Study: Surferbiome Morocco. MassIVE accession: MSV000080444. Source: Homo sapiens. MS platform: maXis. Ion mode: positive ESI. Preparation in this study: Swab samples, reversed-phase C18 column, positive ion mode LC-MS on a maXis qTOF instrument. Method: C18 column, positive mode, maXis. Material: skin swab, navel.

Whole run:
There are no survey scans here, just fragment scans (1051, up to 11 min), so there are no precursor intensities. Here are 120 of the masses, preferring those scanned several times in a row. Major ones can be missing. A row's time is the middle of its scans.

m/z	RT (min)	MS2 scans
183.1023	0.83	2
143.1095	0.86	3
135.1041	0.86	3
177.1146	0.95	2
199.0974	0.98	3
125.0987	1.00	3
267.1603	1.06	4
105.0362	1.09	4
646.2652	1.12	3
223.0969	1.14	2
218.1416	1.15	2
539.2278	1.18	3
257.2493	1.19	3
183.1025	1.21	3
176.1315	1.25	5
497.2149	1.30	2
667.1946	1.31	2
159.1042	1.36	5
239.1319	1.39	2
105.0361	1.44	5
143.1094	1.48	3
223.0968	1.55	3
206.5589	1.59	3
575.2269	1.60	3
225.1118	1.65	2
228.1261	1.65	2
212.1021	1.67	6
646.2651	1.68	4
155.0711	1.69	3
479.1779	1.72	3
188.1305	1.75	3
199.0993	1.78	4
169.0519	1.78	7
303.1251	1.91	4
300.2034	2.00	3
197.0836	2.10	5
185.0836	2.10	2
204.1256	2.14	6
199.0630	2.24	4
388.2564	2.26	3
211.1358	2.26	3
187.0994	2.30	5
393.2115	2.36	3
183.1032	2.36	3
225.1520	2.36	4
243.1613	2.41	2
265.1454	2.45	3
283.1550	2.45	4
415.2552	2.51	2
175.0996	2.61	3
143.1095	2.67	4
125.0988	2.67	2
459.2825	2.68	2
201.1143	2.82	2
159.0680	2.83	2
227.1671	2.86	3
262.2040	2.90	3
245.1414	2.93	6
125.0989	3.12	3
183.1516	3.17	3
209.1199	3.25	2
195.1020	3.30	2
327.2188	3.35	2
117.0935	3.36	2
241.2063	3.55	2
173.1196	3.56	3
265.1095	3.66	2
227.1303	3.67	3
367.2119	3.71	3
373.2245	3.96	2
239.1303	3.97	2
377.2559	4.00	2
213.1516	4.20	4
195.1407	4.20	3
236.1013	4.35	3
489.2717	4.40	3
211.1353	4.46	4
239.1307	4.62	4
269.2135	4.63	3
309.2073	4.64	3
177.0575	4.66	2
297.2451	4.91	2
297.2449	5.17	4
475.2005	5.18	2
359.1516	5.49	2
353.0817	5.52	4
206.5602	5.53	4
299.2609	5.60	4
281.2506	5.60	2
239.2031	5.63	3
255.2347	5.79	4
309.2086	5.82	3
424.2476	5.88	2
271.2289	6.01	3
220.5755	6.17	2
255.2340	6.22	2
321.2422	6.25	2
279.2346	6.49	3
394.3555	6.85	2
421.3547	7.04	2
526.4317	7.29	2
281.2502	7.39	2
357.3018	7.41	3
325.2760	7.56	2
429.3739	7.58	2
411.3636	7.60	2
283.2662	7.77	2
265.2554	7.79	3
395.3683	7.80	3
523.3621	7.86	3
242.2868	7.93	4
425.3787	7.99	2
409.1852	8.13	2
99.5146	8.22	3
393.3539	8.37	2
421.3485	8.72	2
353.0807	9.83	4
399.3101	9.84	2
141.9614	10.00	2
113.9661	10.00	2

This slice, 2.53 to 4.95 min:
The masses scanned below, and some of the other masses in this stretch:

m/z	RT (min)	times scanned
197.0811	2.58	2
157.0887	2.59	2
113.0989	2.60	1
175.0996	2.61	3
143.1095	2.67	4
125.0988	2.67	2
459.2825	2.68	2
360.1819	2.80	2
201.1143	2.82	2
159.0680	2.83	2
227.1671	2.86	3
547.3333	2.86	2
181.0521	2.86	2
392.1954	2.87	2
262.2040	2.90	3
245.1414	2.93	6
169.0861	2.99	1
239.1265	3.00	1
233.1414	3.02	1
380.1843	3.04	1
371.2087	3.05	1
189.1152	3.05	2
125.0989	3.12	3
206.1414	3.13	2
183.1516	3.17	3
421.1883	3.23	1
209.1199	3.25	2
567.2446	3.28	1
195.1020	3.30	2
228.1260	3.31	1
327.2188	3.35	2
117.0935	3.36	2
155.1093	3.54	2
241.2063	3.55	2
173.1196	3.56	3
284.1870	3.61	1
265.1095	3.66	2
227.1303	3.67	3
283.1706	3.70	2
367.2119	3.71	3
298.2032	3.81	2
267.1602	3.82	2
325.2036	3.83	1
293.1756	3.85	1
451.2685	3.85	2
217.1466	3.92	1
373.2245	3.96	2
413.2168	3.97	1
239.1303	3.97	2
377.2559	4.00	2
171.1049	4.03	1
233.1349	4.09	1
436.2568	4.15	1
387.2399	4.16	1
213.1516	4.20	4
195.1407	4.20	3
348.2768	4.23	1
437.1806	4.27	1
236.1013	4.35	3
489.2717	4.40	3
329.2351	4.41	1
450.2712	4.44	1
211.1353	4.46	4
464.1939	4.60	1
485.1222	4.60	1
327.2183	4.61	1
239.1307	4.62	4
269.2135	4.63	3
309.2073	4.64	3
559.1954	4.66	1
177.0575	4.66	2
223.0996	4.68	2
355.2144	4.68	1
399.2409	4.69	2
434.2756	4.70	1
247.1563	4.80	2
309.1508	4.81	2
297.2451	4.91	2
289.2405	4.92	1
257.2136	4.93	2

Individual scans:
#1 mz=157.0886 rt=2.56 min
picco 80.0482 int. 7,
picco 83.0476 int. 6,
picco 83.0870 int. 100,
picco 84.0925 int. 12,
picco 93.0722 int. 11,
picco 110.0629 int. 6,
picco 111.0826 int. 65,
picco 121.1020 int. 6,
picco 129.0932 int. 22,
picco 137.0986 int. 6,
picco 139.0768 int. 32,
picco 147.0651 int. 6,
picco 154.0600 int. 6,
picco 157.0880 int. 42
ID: Composition C8H13O3+; not identified further.
Peak assignments: 83.0870 = C6H11+ (loss of C2H2O3) | 93.0722 = C7H9+ (loss of CH2O2 + H2O) | 111.0826 = C7H11O+ (loss of CH2O2) | 129.0932 = C7H13O2+ (loss of CO) | 139.0768 = C8H11O2+ (loss of H2O) | 157.0880 = C8H13O3+ precursor
Possible structures (probability): Suberic acid, O=C(O)CCCCCCC(=O)O as [M+H-H2O]+, p=0.14 | 3,3,5-trimethyloxane-2,6-dione, CC1CC(C)(C)C(=O)OC1=O as [M+H]+, p=0.07 | 3,3,5,5-tetramethyloxolane-2,4-dione, CC1(C)OC(=O)C(C)(C)C1=O as [M+H]+, p=0.04 | not listed, p=0.75

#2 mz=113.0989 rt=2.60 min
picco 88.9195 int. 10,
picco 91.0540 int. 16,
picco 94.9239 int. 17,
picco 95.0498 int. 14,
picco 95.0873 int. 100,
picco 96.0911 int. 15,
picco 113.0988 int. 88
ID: Losses from the precursor: H2O to 95.0873. Fragments with one fitting formula: 95.0873 C7H11+.

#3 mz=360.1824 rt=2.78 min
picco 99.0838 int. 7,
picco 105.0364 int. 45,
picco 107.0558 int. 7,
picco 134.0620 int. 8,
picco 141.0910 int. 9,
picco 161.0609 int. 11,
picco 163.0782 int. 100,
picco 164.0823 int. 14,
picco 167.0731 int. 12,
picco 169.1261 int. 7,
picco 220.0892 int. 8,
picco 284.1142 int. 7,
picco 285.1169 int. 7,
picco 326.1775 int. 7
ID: Composition C20H26NO5+; not identified further.
Peak assignments: 134.0620 = C8H8NO+ | 141.0910 = C8H13O2+ | 161.0609 = C10H9O2+ (loss of C10H17NO3) | 163.0782 = C10H11O2+ (loss of C10H15NO3) | 167.0731 = C9H11O3+ (loss of C11H15NO2)

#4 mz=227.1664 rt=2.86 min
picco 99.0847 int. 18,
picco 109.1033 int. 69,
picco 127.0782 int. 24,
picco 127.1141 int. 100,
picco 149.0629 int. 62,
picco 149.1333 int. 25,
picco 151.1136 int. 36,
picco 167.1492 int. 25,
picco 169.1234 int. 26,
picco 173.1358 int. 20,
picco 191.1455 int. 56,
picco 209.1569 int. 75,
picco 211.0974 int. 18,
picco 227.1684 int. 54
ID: Composition C13H23O3+; not identified further.
Peak assignments: 109.1033 = C8H13+ (loss of C5H10O3) | 127.0782 = C7H11O2+ (loss of C6H12O) | 127.1141 = C8H15O+ (loss of C5H8O2) | 149.1333 = C11H17+ (loss of C2H6O3) | 151.1136 = C10H15O+ (loss of C3H8O2) | 169.1234 = C10H17O2+ (loss of C3H6O) | 173.1358 = C13H17+ (loss of 3 H2O) | 191.1455 = C13H19O+ (loss of 2 H2O) | 209.1569 = C13H21O2+ (loss of H2O) | 227.1684 = C13H23O3+ precursor

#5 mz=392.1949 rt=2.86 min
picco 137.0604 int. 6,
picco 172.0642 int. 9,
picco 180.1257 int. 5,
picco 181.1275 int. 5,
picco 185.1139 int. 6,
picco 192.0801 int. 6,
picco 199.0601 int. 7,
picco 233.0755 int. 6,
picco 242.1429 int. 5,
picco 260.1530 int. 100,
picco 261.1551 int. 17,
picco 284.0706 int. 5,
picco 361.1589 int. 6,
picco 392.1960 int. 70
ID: C18H26N5O5+; most likely C18H25N5O5 as [M+H]+. No structure assigned. Class: Purine nucleosides. This scan alone may not settle the call.
Peak assignments: 137.0604 = C8H9O2+ | 172.0642 = C8H6N5+ | 260.1530 = C13H18N5O+ (loss of C5H8O4) | 392.1960 = C18H26N5O5+ precursor
Possible structures for C18H25N5O5 [M+H]+ (probability): CCCCCC(O)c1cnc2c3ncn(C4OC(CO)C(O)C4O)c3ncn12 (in silico), p=0.16 | CCCCCC(O)C#Cc1nc(N)c2ncn(C3OC(CO)C(O)C3O)c2n1, p=0.09 | not listed, p=0.75

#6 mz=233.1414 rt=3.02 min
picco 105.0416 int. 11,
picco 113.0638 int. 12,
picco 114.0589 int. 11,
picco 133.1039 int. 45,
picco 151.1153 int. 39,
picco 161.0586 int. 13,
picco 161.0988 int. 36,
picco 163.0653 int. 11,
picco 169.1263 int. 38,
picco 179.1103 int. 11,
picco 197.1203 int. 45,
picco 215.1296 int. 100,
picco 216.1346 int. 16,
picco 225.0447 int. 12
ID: Best ion formula, uncertain: C11H21O5+. This scan alone may not settle the call.
Peak assignments: 133.1039 = C10H13+ | 161.0988 = C11H13O+ | 197.1203 = C11H17O3+ (loss of 2 H2O) | 215.1296 = C11H19O4+ (loss of H2O)

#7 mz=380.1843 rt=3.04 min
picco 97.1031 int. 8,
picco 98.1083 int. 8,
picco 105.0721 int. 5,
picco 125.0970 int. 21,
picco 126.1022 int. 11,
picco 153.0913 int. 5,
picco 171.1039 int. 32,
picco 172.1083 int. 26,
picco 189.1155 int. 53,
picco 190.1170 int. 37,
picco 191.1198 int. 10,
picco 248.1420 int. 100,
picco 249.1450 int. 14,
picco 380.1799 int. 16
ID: C18H26N3O6+; most likely C18H25N3O6 as [M+H]+. No structure assigned.
Peak assignments: 97.1031 = C7H13+ | 105.0721 = C8H9+ | 125.0970 = C8H13O+ | 126.1022 = C6H12N3+ | 153.0913 = C9H13O2+ | 171.1039 = C9H15O3+ | 172.1083 = C7H14N3O2+ | 189.1155 = C9H17O4+ (loss of C9H9N3O2) | 248.1420 = C13H18N3O2+ (loss of C5H8O4)
Possible structures for C18H25N3O6 [M+H]+ (probability): CCCCCC(=O)Cc1cnc2ccn(C3OC(CO)C(O)C3O)c(=O)n12, p=0.52 | not listed, p=0.48

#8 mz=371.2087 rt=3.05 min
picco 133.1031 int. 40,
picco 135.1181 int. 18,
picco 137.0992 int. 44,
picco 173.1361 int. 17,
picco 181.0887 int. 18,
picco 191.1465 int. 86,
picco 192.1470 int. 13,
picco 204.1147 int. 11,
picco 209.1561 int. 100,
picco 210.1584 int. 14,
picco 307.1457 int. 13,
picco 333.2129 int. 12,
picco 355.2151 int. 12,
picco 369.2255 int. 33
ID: Composition C19H31O7+; not identified further.
Peak assignments: 133.1031 = C10H13+ | 135.1181 = C10H15+ | 181.0887 = C10H13O3+ (loss of C9H18O4) | 191.1465 = C13H19O+ (loss of C6H12O6) | 209.1561 = C13H21O2+ (loss of C6H10O5)

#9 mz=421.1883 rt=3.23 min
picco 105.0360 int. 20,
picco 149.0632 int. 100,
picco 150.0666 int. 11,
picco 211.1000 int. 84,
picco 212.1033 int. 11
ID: Composition C22H29O8+; not identified further. Another ion of the same compound would help confirm this.

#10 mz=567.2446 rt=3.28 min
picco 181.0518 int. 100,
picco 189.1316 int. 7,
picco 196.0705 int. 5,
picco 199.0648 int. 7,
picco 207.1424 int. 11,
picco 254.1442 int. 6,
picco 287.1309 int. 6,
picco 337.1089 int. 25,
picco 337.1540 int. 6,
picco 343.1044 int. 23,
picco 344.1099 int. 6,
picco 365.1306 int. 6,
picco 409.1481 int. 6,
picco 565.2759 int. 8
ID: Best ion formula, uncertain: C28H39O12+. This scan alone may not settle the call.
Peak assignments: 181.0518 = C9H9O4+ | 287.1309 = C17H19O4+ | 337.1540 = C14H25O9+ | 343.1044 = C15H19O9+

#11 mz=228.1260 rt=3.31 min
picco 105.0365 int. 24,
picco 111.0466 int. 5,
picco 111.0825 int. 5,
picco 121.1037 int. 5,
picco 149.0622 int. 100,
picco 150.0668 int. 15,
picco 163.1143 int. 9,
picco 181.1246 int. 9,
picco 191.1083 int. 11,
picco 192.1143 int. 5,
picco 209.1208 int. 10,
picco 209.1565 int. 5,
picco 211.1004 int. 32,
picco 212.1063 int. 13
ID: Likely 2-(2-Hydroxyethoxy)ethyl benzoate, O=C(OCCOCCO)c1ccccc1 (C11H14O4, [M+NH4]+).
Peak assignments: 111.0466 = C6H7O2+ (loss of C5H11NO2) | 111.0825 = C7H11O+ (loss of C4H7NO3) | 121.1037 = C9H13+ (loss of C2H5NO4) | 149.0622 = C9H9O2+ (piece *CCOC(=O)c1ccccc1) | 211.1004 = C11H15O4+ (loss of NH3)
Possible structures for C11H14O4 [M+NH4]+ (probability): 2-(2-Hydroxyethoxy)ethyl benzoate, O=C(OCCOCCO)c1ccccc1, p=0.72 | not listed, p=0.28

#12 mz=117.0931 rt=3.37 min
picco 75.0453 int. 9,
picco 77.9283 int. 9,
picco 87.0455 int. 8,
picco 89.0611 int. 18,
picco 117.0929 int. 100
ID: C6H13O2+; most likely C6H12O2 as [M+H]+. No structure assigned. Class: Fatty Acyls.
Peak assignments: 75.0453 = C3H7O2+ (loss of C3H6) | 87.0455 = C4H7O2+ (loss of C2H6) | 89.0611 = C4H9O2+ (loss of C2H4) | 117.0929 = C6H13O2+ precursor
Possible structures for C6H12O2 [M+H]+ (probability): hexanoate, CCCCCC(=O)O, p=0.37 | 4-Methylvaleric acid, CC(C)CCC(=O)O, p=0.07 | 2-Methylvaleric Acid, CCCC(C)C(=O)O, p=0.04 | 2,2-dimethylbutyric acid, CCC(C)(C)C(=O)O, p=0.03 | 2-ethylbutyric acid, CCC(CC)C(=O)O, p=0.03 | not listed, p=0.46

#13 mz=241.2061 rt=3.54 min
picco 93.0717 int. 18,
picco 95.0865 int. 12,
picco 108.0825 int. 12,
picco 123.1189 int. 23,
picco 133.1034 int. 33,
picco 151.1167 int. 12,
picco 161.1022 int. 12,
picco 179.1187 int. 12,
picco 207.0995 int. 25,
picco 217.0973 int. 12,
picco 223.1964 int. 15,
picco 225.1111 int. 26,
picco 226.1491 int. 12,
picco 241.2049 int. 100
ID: Losses from the precursor: H2O to 223.1964. Fragments with one fitting formula: 108.0825 C7H10N+.

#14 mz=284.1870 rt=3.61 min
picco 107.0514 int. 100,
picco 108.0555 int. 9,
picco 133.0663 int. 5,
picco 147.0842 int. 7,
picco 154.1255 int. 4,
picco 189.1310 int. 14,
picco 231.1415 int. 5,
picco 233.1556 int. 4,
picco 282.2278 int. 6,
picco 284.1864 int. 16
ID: Composition C15H26NO4+; not identified further.
Peak assignments: 107.0514 = C7H7O+ (loss of C8H19NO3) | 133.0663 = C9H9O+ | 154.1255 = C9H16NO+ (loss of C6H10O3) | 189.1310 = C13H17O+ | 231.1415 = C15H19O2+ (loss of 2 H2O + NH3) | 284.1864 = C15H26NO4+ precursor

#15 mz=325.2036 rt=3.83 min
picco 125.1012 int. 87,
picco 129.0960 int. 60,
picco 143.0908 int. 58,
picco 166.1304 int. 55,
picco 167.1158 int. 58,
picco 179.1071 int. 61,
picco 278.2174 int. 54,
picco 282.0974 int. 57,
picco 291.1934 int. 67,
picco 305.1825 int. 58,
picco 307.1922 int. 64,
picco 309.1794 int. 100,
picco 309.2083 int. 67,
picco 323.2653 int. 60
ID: Best ion formula, uncertain: C18H29O5+. This scan alone may not settle the call. Much of the strong signal is not assigned to this ion.

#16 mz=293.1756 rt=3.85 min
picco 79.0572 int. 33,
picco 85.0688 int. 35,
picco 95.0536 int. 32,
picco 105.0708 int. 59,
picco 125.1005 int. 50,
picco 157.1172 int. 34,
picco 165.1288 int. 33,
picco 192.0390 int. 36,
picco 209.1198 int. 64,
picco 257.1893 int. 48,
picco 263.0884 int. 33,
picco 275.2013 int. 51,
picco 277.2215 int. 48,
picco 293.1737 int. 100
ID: Best ion formula, uncertain: C12H25N2O6+. The call may need more than this one scan. Much of the strong signal is not assigned to this ion.

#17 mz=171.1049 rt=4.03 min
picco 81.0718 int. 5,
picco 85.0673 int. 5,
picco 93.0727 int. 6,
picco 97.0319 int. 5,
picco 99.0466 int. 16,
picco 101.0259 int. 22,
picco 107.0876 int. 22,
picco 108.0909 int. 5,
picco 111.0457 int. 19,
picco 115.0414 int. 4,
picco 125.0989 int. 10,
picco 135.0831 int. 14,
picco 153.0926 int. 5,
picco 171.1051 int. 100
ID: Losses from the precursor: 2 H2O to 135.0831, CH2O2 to 125.0989, C4H8 to 115.0414, CH2O2 + H2O to 107.0876. Fragments with one fitting formula: 107.0876 C8H11+, 99.0466 C5H7O2+, 85.0673 C5H9O+, 81.0718 C6H9+.

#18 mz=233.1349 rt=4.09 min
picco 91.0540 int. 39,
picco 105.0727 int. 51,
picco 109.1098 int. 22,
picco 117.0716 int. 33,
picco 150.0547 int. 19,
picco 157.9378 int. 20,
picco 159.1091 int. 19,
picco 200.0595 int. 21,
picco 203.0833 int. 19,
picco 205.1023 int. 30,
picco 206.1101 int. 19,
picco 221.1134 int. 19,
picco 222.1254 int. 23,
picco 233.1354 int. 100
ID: The ion at 117.0716 would be the monomer if this is a proton-bound dimer. Losses from the precursor: C2H4 to 205.1023.

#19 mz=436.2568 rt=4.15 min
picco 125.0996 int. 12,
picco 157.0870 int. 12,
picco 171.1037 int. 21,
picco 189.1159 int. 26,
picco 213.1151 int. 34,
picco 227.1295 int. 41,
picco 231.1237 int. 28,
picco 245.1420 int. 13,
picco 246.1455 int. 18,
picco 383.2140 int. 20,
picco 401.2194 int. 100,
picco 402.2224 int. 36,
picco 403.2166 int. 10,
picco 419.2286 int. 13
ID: Composition C20H38NO9+; not identified further.
Peak assignments: 157.0870 = C8H13O3+ | 171.1037 = C9H15O3+ | 213.1151 = C11H17O4+ | 227.1295 = C12H19O4+ | 231.1237 = C11H19O5+ | 245.1420 = C12H21O5+ (loss of C8H17NO4) | 401.2194 = C20H33O8+ (loss of H2O + NH3) | 419.2286 = C20H35O9+ (loss of NH3)

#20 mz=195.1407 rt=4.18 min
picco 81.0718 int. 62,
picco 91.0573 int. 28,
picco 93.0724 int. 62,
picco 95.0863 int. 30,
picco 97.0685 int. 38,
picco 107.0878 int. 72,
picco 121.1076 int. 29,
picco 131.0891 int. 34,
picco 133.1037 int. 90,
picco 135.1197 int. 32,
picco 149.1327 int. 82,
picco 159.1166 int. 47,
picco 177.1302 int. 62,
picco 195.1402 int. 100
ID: Composition C12H19O2+; not identified further.
Peak assignments: 81.0718 = C6H9+ (loss of C6H10O2) | 93.0724 = C7H9+ (loss of C5H10O2) | 95.0863 = C7H11+ (loss of C5H8O2) | 107.0878 = C8H11+ (loss of C4H8O2) | 133.1037 = C10H13+ (loss of C2H6O2) | 135.1197 = C10H15+ (loss of C2H4O2) | 149.1327 = C11H17+ (loss of CH2O2) | 159.1166 = C12H15+ (loss of 2 H2O) | 177.1302 = C12H17O+ (loss of H2O) | 195.1402 = C12H19O2+ precursor

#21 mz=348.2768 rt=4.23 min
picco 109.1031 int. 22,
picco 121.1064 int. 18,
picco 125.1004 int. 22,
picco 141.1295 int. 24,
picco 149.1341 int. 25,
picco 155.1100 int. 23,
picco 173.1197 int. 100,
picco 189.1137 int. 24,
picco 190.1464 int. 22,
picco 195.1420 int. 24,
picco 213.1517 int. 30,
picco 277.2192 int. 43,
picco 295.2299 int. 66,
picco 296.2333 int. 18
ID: Best ion formula, uncertain: C18H38NO5+.

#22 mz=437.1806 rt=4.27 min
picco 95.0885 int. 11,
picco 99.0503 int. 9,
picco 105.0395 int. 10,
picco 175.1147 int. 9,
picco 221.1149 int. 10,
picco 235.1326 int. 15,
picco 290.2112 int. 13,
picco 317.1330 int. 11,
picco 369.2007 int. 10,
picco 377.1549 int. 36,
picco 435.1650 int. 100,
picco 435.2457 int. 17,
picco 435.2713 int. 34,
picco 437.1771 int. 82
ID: Best ion formula, uncertain: C20H30NaO9+. This scan alone may not settle the call.

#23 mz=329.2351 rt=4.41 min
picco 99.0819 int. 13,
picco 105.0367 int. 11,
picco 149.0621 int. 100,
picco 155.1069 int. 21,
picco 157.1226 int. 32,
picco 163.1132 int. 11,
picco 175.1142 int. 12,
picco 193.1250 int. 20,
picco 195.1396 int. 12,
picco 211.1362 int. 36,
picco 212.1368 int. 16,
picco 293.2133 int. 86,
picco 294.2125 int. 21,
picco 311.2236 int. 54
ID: Composition C18H33O5+; not identified further.
Peak assignments: 99.0819 = C6H11O+ | 149.0621 = C9H9O2+ | 155.1069 = C9H15O2+ (loss of C9H18O3) | 157.1226 = C9H17O2+ (loss of C9H16O3) | 163.1132 = C11H15O+ | 175.1142 = C12H15O+ | 195.1396 = C12H19O2+ (loss of C6H14O3) | 211.1362 = C12H19O3+ (loss of C6H14O2) | 293.2133 = C18H29O3+ (loss of 2 H2O) | 311.2236 = C18H31O4+ (loss of H2O)

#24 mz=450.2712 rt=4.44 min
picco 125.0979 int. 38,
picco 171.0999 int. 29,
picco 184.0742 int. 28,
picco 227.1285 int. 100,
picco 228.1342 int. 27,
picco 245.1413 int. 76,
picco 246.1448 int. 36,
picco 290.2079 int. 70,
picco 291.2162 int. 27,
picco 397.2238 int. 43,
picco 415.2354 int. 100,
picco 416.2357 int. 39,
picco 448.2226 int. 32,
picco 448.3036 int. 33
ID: Composition C21H40NO9+; not identified further. This scan alone may not settle the call.
Peak assignments: 125.0979 = C8H13O+ | 227.1285 = C12H19O4+ | 245.1413 = C12H21O5+ | 291.2162 = C15H31O5+ (loss of C6H9NO4) | 397.2238 = C21H33O7+ (loss of 2 H2O + NH3) | 415.2354 = C21H35O8+ (loss of H2O + NH3) | 416.2357 = C20H34NO8+

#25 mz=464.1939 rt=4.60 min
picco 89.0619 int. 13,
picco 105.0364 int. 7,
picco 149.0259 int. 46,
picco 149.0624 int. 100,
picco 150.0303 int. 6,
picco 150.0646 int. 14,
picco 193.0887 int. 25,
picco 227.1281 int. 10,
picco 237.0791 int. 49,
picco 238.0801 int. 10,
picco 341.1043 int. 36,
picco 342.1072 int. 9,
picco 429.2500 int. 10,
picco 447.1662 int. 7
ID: C23H30NO9+; most likely C23H26O9 as [M+NH4]+. No structure assigned.
Peak assignments: 89.0619 = C4H9O2+ | 149.0259 = C8H5O3+ | 149.0624 = C9H9O2+ | 193.0887 = C11H13O3+ | 227.1281 = C12H19O4+ | 237.0791 = C12H13O5+ | 447.1662 = C23H27O9+ (loss of NH3)
Possible structures for C23H26O9 [M+NH4]+ (probability): O=C(OCCOCCOC(=O)c1ccccc1C(=O)OCCOCCO)c1ccccc1 (in silico), p=0.23 | not listed, p=0.77

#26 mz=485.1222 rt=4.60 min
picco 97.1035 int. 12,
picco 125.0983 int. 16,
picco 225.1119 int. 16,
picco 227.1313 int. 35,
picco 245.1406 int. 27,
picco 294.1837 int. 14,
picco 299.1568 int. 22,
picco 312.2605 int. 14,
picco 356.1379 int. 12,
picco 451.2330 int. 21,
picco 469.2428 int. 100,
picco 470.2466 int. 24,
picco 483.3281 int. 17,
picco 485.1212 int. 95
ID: Comes out with scan 25, and the two masses fit one molecule, C23H26O9, as [M+NH4]+ there and [M+K]+ here. The ion is then C23H26KO9+.

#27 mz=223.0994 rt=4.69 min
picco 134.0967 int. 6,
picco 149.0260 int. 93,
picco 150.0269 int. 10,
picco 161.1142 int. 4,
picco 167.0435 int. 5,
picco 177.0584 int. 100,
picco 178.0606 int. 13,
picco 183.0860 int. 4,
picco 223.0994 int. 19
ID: Composition C12H15O4+; not identified further. This scan alone may not settle the call. Much of the strong signal is not assigned to this ion.

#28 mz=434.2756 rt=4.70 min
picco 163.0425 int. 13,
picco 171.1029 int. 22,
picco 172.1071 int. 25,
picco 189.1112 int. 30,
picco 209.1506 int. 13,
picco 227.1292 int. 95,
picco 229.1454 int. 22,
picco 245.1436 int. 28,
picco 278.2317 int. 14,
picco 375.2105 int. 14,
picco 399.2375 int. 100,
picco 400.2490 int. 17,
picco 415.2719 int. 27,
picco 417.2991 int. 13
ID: Losses from the precursor: H2O + NH3 to 399.2375.

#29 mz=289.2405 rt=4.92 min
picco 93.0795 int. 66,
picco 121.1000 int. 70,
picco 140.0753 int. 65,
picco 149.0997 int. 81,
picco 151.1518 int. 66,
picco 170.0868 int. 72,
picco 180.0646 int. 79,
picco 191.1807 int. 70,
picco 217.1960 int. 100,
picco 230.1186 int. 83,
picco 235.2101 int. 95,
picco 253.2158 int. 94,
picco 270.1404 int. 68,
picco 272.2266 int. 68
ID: Best ion formula, uncertain: C16H33O4+. This scan alone may not settle the call. Much of the strong signal is not assigned to this ion.

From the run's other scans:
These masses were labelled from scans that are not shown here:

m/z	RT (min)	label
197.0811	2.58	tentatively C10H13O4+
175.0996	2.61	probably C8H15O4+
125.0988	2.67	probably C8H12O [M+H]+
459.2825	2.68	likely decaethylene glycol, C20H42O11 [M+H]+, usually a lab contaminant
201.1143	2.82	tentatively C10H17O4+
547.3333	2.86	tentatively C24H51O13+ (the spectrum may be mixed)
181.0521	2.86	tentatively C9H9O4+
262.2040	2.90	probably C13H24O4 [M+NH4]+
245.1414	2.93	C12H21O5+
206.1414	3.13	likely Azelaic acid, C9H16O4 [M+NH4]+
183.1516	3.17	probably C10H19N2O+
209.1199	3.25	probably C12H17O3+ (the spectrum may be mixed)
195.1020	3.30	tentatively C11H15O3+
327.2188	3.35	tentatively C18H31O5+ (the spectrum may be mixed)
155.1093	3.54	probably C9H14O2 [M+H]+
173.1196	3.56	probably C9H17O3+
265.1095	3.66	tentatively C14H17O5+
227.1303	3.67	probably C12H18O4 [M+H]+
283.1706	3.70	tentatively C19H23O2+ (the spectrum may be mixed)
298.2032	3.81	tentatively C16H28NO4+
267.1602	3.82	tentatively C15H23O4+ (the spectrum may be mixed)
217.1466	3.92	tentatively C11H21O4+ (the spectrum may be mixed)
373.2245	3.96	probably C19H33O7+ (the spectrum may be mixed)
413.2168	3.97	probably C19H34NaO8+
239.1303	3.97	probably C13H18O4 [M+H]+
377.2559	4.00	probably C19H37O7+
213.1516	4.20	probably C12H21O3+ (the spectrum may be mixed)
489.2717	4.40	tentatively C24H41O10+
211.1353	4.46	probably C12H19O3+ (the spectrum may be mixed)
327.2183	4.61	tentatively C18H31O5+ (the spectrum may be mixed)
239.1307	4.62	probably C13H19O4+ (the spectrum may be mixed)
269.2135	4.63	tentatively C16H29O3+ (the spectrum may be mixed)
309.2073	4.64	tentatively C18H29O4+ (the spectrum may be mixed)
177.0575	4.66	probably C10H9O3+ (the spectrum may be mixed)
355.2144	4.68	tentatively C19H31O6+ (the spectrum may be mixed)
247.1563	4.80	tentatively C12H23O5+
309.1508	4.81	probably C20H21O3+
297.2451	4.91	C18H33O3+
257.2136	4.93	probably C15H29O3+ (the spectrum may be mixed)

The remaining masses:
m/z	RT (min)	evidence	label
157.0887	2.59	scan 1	C8H13O3+
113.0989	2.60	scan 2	unlabelled
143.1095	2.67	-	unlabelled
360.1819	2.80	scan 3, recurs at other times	C20H26NO5+ (perhaps background, or a peak's tail)
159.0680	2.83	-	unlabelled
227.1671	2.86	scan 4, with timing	probably [M+H-H2O]+ of the molecule that gives 262.2040 (C13H24O4)
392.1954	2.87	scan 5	probably C18H25N5O5 [M+H]+
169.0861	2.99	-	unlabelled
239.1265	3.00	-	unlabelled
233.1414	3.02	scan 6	tentatively C11H21O5+
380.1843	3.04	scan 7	probably C18H25N3O6 [M+H]+
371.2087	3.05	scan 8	C19H31O7+
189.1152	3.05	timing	probably [M+H]+ of the molecule that gives 206.1414 (likely Azelaic acid)
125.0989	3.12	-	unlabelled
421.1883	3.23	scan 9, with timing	probably [2M+H]+ of the molecule that gives 228.1260 (likely 2-(2-Hydroxyethoxy)ethyl benzoate), usually a lab contaminant
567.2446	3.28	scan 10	tentatively C28H39O12+
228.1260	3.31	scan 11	likely 2-(2-Hydroxyethoxy)ethyl benzoate, C11H14O4 [M+NH4]+, usually a lab contaminant
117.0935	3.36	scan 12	probably C6H12O2 [M+H]+
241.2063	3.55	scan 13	unlabelled
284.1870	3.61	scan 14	C15H26NO4+
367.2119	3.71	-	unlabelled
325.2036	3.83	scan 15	tentatively C18H29O5+ (the spectrum may be mixed)
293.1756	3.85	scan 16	tentatively C12H25N2O6+ (the spectrum may be mixed)
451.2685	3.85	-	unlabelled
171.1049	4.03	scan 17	unlabelled
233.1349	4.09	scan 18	unlabelled
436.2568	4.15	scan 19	C20H38NO9+
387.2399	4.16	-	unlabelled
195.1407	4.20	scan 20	C12H19O2+
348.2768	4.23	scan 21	tentatively C18H38NO5+
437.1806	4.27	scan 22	tentatively C20H30NaO9+
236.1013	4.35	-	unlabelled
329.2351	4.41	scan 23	C18H33O5+
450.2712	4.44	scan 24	probably C21H40NO9+
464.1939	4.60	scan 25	probably C23H26O9 [M+NH4]+
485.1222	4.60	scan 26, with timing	probably [M+K]+ of the molecule that gives 464.1939 (C23H26O9)
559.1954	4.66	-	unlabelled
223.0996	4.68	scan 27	probably C12H15O4+ (the spectrum may be mixed)
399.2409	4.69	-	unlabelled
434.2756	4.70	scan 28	unlabelled
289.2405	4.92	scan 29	tentatively C16H33O4+ (the spectrum may be mixed)

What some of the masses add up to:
- At 2.90 min, 2 masses probably come from one molecule, C13H24O4: 262.2040 [M+NH4]+ and 227.1671 [M+H-H2O]+.
- At 3.13 min, 2 masses probably come from one molecule, likely Azelaic acid (C9H16O4): 206.1414 [M+NH4]+ and 189.1152 [M+H]+.
- At 3.31 min, 2 masses probably come from one molecule, likely 2-(2-Hydroxyethoxy)ethyl benzoate (C11H14O4), usually a lab contaminant: 228.1260 [M+NH4]+ and 421.1883 [2M+H]+.
- At 4.60 min, 2 masses probably come from one molecule, C23H26O9: 464.1939 [M+NH4]+ and 485.1222 [M+K]+.